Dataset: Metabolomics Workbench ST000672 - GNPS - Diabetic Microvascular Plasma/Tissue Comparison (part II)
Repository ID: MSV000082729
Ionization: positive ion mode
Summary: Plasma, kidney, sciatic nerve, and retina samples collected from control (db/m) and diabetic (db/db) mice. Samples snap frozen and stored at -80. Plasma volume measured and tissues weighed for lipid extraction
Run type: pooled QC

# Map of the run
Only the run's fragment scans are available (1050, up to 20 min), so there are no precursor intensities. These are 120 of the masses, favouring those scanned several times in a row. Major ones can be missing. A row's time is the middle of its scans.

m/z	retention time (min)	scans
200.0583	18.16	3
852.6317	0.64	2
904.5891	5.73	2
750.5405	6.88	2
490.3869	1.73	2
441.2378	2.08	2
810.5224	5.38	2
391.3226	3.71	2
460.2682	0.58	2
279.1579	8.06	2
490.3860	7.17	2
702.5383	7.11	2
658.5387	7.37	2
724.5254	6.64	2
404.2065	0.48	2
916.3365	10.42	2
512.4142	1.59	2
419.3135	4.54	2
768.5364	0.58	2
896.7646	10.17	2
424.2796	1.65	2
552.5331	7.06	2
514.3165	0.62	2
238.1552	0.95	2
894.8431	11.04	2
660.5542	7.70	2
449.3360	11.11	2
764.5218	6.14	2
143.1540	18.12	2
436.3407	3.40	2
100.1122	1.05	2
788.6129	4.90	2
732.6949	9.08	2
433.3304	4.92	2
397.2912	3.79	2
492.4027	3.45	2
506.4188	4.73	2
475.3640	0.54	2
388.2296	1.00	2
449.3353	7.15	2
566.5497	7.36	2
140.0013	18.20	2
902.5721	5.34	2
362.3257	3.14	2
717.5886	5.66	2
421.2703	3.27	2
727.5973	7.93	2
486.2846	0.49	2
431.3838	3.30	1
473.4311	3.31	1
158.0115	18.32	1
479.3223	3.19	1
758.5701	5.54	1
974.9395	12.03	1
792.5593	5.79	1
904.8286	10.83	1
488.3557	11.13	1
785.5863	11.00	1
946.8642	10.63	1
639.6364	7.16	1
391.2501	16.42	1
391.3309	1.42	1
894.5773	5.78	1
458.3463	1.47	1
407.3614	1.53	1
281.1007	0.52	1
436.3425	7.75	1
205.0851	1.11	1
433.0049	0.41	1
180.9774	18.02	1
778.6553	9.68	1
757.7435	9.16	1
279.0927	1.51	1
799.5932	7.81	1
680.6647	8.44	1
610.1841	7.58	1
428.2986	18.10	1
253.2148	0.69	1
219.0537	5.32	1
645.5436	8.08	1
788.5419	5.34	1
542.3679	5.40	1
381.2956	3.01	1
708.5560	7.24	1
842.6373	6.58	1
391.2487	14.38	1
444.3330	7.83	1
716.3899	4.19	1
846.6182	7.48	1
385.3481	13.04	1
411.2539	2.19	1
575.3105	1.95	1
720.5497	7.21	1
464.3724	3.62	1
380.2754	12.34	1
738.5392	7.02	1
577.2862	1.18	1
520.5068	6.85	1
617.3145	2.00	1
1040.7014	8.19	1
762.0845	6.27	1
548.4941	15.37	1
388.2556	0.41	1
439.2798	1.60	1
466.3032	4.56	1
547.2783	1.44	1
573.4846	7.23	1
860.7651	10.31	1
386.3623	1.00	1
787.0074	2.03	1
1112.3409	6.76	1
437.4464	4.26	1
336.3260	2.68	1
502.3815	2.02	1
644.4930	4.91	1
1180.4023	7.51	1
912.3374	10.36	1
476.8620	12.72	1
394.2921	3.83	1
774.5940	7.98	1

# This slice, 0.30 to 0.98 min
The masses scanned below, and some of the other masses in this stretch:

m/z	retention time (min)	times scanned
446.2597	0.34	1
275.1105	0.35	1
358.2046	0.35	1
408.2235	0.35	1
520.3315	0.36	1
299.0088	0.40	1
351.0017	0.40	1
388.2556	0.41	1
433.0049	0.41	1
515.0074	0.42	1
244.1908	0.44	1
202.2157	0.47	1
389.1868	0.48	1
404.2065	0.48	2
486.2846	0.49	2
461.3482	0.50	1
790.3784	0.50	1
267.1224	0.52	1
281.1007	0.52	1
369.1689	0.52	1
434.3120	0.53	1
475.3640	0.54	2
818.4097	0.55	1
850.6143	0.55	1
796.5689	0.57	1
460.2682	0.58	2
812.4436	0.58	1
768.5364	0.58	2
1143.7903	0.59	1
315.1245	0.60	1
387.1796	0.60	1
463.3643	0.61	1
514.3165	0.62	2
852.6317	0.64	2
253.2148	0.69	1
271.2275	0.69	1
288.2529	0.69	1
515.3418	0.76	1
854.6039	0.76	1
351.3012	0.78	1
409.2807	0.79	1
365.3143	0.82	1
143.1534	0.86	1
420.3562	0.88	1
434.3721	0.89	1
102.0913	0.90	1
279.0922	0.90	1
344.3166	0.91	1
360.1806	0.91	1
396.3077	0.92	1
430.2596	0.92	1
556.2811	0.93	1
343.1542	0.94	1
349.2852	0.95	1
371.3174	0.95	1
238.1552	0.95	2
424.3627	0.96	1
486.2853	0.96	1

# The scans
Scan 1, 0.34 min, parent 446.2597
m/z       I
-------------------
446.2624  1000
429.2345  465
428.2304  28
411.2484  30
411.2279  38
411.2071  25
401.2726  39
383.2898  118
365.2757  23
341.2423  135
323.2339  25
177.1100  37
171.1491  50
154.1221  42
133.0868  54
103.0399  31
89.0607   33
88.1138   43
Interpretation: Mass differences fit NH3 to 429.2345. By mass alone: 89.0607 C4H9O2+.

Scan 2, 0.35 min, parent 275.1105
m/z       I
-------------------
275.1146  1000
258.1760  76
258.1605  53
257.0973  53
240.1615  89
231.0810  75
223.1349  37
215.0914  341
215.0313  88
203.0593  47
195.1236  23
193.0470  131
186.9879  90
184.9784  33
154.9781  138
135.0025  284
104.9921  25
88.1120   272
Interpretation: Mass differences fit C2H4O2 to 215.0914. By mass alone: 88.1120 C5H14N+.

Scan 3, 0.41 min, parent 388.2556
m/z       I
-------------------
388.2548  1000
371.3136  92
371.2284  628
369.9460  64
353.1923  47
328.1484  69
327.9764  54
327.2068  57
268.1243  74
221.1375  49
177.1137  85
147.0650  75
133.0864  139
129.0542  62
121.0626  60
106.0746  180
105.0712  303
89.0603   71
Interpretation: Tentatively Octaethylene glycol, OCCOCCOCCOCCOCCOCCOCCOCCO (C16H34O9, [M+NH4]+). A better scan would help confirm this. (p = 0.51).
Structure candidates for C16H34O9 [M+NH4]+, most likely first:
- Octaethylene glycol, OCCOCCOCCOCCOCCOCCOCCOCCO: 0.51
- not listed: 0.49

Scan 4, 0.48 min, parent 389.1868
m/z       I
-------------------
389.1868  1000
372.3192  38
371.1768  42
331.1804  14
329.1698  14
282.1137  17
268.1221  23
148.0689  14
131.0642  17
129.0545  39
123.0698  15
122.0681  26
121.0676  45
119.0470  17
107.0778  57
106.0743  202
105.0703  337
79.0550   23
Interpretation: Mass differences fit H2O to 371.1768. By mass alone: 105.0703 C8H9+, 79.0550 C6H7+.

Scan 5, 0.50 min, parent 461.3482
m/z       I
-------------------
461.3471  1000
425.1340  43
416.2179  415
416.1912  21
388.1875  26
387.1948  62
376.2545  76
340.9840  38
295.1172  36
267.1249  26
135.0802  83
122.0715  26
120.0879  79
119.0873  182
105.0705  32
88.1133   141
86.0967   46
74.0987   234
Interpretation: By mass alone: 105.0705 C8H9+, 88.1133 C5H14N+, 86.0967 C5H12N+.

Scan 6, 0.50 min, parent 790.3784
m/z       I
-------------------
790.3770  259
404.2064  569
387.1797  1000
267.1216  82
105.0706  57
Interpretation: Best ion formula, uncertain: C44H56NO12+. Another ion of the same compound would help confirm this. (p = 0.62)

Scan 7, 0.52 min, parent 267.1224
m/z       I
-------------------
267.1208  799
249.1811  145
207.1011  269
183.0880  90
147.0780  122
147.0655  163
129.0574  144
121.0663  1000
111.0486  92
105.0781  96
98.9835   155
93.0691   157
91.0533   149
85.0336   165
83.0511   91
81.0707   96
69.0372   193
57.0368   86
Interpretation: Composition C14H19O5+; not identified further. A better scan would help confirm this.

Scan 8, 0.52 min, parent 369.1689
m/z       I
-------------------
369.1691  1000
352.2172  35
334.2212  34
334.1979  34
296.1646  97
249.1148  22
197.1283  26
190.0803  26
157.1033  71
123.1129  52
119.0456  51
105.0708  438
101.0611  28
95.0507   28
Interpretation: Best ion formula, uncertain: C20H26NaO5+. A better scan would help confirm this. (p = 0.86)

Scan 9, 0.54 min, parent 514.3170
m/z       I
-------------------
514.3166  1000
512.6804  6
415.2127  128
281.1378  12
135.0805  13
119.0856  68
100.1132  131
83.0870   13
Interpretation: Tentative formulas, best first: C27H48NO6S+, score 0.51; C30H44NO6+, score 0.08. If right, neutral C27H47NO6S, [M+H]+. Assuming C27H48NO6S+: assigned ions: 415.2127 C21H35O6S+, 135.0805 C9H11O+, 119.0856 C9H11+, 100.1132 C6H14N+.

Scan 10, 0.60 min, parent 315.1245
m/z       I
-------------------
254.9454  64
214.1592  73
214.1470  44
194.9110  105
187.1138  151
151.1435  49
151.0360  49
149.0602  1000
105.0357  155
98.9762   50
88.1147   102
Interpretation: Ion C18H19O5+, likely [M+H]+ of C18H18O5; structure open. A better scan would help confirm this. (p = 0.70).
Structure candidates for C18H18O5 [M+H]+, most likely first:
- Diethylene glycol dibenzoate, O=C(OCCOCCOC(=O)c1ccccc1)c1ccccc1: 0.30
- not listed: 0.70

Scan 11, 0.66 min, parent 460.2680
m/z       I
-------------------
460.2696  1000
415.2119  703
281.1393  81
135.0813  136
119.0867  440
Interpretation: Best ion formula, uncertain: C26H38NO6+. (p = 0.59)

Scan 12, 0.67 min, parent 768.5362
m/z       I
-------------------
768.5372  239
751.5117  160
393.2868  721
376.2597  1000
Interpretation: Best ion formula, uncertain: C42H70N7O6+. Another ion of the same compound would help confirm this. (p = 0.71)

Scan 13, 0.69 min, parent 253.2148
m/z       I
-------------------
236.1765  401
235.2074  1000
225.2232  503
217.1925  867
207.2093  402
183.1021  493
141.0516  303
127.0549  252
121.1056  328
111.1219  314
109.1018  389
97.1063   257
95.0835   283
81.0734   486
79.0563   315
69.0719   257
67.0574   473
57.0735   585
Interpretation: Mass differences fit CH2O2 to 207.2093. By mass alone: 109.1018 C8H13+.

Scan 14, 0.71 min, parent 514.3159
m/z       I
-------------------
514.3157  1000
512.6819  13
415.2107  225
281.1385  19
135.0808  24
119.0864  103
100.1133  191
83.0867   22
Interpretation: Tentative formulas, best first: C30H44NO6+, score 0.32. By mass alone: 119.0864 C9H11+, 100.1133 C6H14N+, 83.0867 C6H11+.

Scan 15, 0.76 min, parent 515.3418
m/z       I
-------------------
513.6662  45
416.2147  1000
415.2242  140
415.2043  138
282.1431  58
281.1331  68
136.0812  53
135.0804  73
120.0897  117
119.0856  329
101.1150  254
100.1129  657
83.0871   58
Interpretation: By mass alone: 119.0856 C9H11+, 100.1129 C6H14N+.

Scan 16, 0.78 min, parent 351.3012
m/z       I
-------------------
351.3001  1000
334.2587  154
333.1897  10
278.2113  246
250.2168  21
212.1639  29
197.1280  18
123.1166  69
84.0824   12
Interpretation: Best ion formula, uncertain: C21H39N2O2+. A better scan would help confirm this. (p = 0.62).
Structure candidates for C21H38N2O2 [M+H]+, most likely first:
- CCCCCCCCC1CC(=O)N(C2CC(C)(C)NC(C)(C)C2)C1=O: 0.12
- CCC1C(=O)N(C2CC(C)(C)NC(C)(C)C2)C(=O)C1C(C)(CC)CC: 0.03
- not listed: 0.85

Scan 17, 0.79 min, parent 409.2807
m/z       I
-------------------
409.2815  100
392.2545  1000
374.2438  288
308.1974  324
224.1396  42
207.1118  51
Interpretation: Best ion formula, uncertain: C21H37N4O4+. (p = 0.89).
Structure candidates for C21H33N3O4 [M+NH4]+, most likely first:
- CC(C)(C)C(=O)Nc1cc(NC(=O)C(C)(C)C)c(O)c(NC(=O)C(C)(C)C)c1 (in silico): 0.17
- not listed: 0.83

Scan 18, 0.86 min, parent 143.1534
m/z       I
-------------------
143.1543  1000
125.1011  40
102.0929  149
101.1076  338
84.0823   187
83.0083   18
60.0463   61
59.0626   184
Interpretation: Best ion formula, uncertain: C8H19N2+. The call may need more than this one scan.

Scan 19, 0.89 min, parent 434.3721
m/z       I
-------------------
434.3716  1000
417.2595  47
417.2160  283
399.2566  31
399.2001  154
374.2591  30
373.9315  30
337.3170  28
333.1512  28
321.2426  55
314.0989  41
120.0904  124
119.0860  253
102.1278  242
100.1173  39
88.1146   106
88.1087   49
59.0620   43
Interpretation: By mass alone: 119.0860 C9H11+, 102.1278 C6H16N+.

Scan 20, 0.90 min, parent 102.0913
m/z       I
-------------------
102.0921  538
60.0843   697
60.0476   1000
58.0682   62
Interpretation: Best ion formula, uncertain: C5H12NO+.

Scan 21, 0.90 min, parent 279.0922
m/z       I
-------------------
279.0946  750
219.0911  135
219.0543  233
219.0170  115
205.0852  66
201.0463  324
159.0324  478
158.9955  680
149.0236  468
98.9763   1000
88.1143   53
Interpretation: Composition C18H16OP+; not identified further. Some main peaks are unassigned, so the spectrum may be mixed.

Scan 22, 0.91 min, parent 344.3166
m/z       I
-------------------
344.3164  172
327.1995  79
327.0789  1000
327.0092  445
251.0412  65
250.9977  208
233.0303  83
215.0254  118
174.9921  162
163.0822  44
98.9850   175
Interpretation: Best ion formula, uncertain: C20H42NO3+. Some main peaks are unassigned, so the spectrum may be mixed.

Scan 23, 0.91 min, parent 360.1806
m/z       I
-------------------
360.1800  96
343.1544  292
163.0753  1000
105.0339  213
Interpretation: [M+NH4]+ of C20H22O5; a weak lead is Di(propylene glycol) dibenzoate, CC(COCC(C)OC(=O)c1ccccc1)OC(=O)c1ccccc1 or something close to it. (p = 0.58).
Structure candidates for C20H22O5 [M+NH4]+, most likely first:
- Di(propylene glycol) dibenzoate, CC(COCC(C)OC(=O)c1ccccc1)OC(=O)c1ccccc1: 0.40
- 3-(3-benzoyloxypropoxy)propyl benzoate, O=C(OCCCOCCCOC(=O)c1ccccc1)c1ccccc1: 0.08
- 2-(2-benzoyloxypropoxy)propyl benzoate, CC(COC(=O)c1ccccc1)OCC(C)OC(=O)c1ccccc1: 0.04
- 2-(1-benzoyloxypropan-2-yloxy)propyl benzoate, CC(COC(=O)c1ccccc1)OC(C)COC(=O)c1ccccc1: 0.03
- not listed: 0.45

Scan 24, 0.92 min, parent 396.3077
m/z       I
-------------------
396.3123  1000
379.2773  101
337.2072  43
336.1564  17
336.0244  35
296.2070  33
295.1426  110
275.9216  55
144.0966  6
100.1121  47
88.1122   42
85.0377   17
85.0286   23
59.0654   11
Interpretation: By mass alone: 100.1121 C6H14N+, 88.1122 C5H14N+, 85.0286 C4H5O2+.

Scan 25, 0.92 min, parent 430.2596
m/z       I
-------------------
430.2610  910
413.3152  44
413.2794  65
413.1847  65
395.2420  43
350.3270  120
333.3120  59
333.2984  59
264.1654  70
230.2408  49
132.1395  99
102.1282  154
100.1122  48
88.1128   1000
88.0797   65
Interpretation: By mass alone: 132.1395 C7H18NO+, 102.1282 C6H16N+, 88.1128 C5H14N+.

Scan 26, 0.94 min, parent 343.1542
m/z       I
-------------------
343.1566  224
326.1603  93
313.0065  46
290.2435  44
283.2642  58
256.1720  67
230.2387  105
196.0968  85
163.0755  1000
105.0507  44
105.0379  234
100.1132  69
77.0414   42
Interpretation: Elutes with scan 23, and the two masses fit one molecule, C20H22O5, as [M+NH4]+ there and [M+H]+ here. Likely Di(propylene glycol) dibenzoate, CC(COCC(C)OC(=O)c1ccccc1)OC(=O)c1ccccc1 or a close isomer (C20H22O5, [M+H]+). A better scan would help confirm this. (p = 0.71).
Structure candidates for C20H22O5 [M+H]+, most likely first:
- Di(propylene glycol) dibenzoate, CC(COCC(C)OC(=O)c1ccccc1)OC(=O)c1ccccc1: 0.47
- 3-(3-benzoyloxypropoxy)propyl benzoate, O=C(OCCCOCCCOC(=O)c1ccccc1)c1ccccc1: 0.07
- 2-(2-benzoyloxypropoxy)propyl benzoate, CC(COC(=O)c1ccccc1)OCC(C)OC(=O)c1ccccc1: 0.07
- not listed: 0.39

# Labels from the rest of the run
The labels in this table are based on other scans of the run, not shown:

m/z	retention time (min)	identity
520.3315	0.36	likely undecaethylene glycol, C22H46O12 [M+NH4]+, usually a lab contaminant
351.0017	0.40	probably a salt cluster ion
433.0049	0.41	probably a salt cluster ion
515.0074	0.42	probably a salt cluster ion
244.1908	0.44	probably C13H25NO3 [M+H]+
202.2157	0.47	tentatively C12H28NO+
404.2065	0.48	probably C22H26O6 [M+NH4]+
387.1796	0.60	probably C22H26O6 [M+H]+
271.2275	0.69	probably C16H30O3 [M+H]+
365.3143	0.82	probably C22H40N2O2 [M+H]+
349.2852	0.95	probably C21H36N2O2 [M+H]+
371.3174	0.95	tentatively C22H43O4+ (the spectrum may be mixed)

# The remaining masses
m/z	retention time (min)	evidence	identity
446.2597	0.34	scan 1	unknown
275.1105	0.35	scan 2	unknown
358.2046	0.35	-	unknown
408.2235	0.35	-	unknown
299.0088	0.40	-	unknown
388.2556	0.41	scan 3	tentatively Octaethylene glycol, C16H34O9 [M+NH4]+, usually a lab contaminant
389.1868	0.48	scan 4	unknown
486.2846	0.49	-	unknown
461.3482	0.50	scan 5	unknown
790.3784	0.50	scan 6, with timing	probably [2M+NH4]+ of the molecule that gives 404.2065 (C22H26O6)
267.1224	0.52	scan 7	probably C14H19O5+
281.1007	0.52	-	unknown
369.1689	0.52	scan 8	tentatively C20H26NaO5+
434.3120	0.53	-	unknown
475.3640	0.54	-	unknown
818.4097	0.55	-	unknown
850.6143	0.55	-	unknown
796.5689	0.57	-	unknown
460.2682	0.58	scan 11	tentatively C26H38NO6+
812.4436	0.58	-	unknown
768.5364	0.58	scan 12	tentatively C42H70N7O6+
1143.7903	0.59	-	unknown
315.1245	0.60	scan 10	probably C18H18O5 [M+H]+
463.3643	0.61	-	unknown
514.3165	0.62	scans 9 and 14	unknown
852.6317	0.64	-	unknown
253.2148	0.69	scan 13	unknown
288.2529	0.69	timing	probably [M+NH4]+ of the molecule that gives 271.2275 (C16H30O3)
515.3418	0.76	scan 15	unknown
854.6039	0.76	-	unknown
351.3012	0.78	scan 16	tentatively C21H39N2O2+
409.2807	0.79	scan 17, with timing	tentatively C21H37N4O4+, though it may just be [M+2Na-H]+ of the molecule that gives 365.3143 (C22H40N2O2)
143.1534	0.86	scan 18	tentatively C8H19N2+
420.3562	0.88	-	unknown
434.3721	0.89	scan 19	unknown
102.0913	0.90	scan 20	tentatively C5H12NO+
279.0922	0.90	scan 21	probably C18H16OP+ (the spectrum may be mixed)
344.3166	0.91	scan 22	tentatively C20H42NO3+ (the spectrum may be mixed)
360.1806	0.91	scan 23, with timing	probably [M+NH4]+ of the molecule that gives 343.1542 (likely Di(propylene glycol) dibenzoate or an isomer), usually a lab contaminant
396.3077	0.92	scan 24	unknown
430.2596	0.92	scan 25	unknown
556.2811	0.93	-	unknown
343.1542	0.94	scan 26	likely Di(propylene glycol) dibenzoate or an isomer, C20H22O5 [M+H]+, usually a lab contaminant
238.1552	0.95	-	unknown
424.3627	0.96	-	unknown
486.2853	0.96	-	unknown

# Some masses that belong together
- At 0.48 min, 2 masses probably come from one molecule, C22H26O6: 404.2065 [M+NH4]+ and 790.3784 [2M+NH4]+.
- At 0.69 min, 2 masses probably come from one molecule, C16H30O3: 271.2275 [M+H]+ and 288.2529 [M+NH4]+.
- At 0.94 min, 2 masses probably come from one molecule, likely Di(propylene glycol) dibenzoate or an isomer (C20H22O5), usually a lab contaminant: 343.1542 [M+H]+ and 360.1806 [M+NH4]+.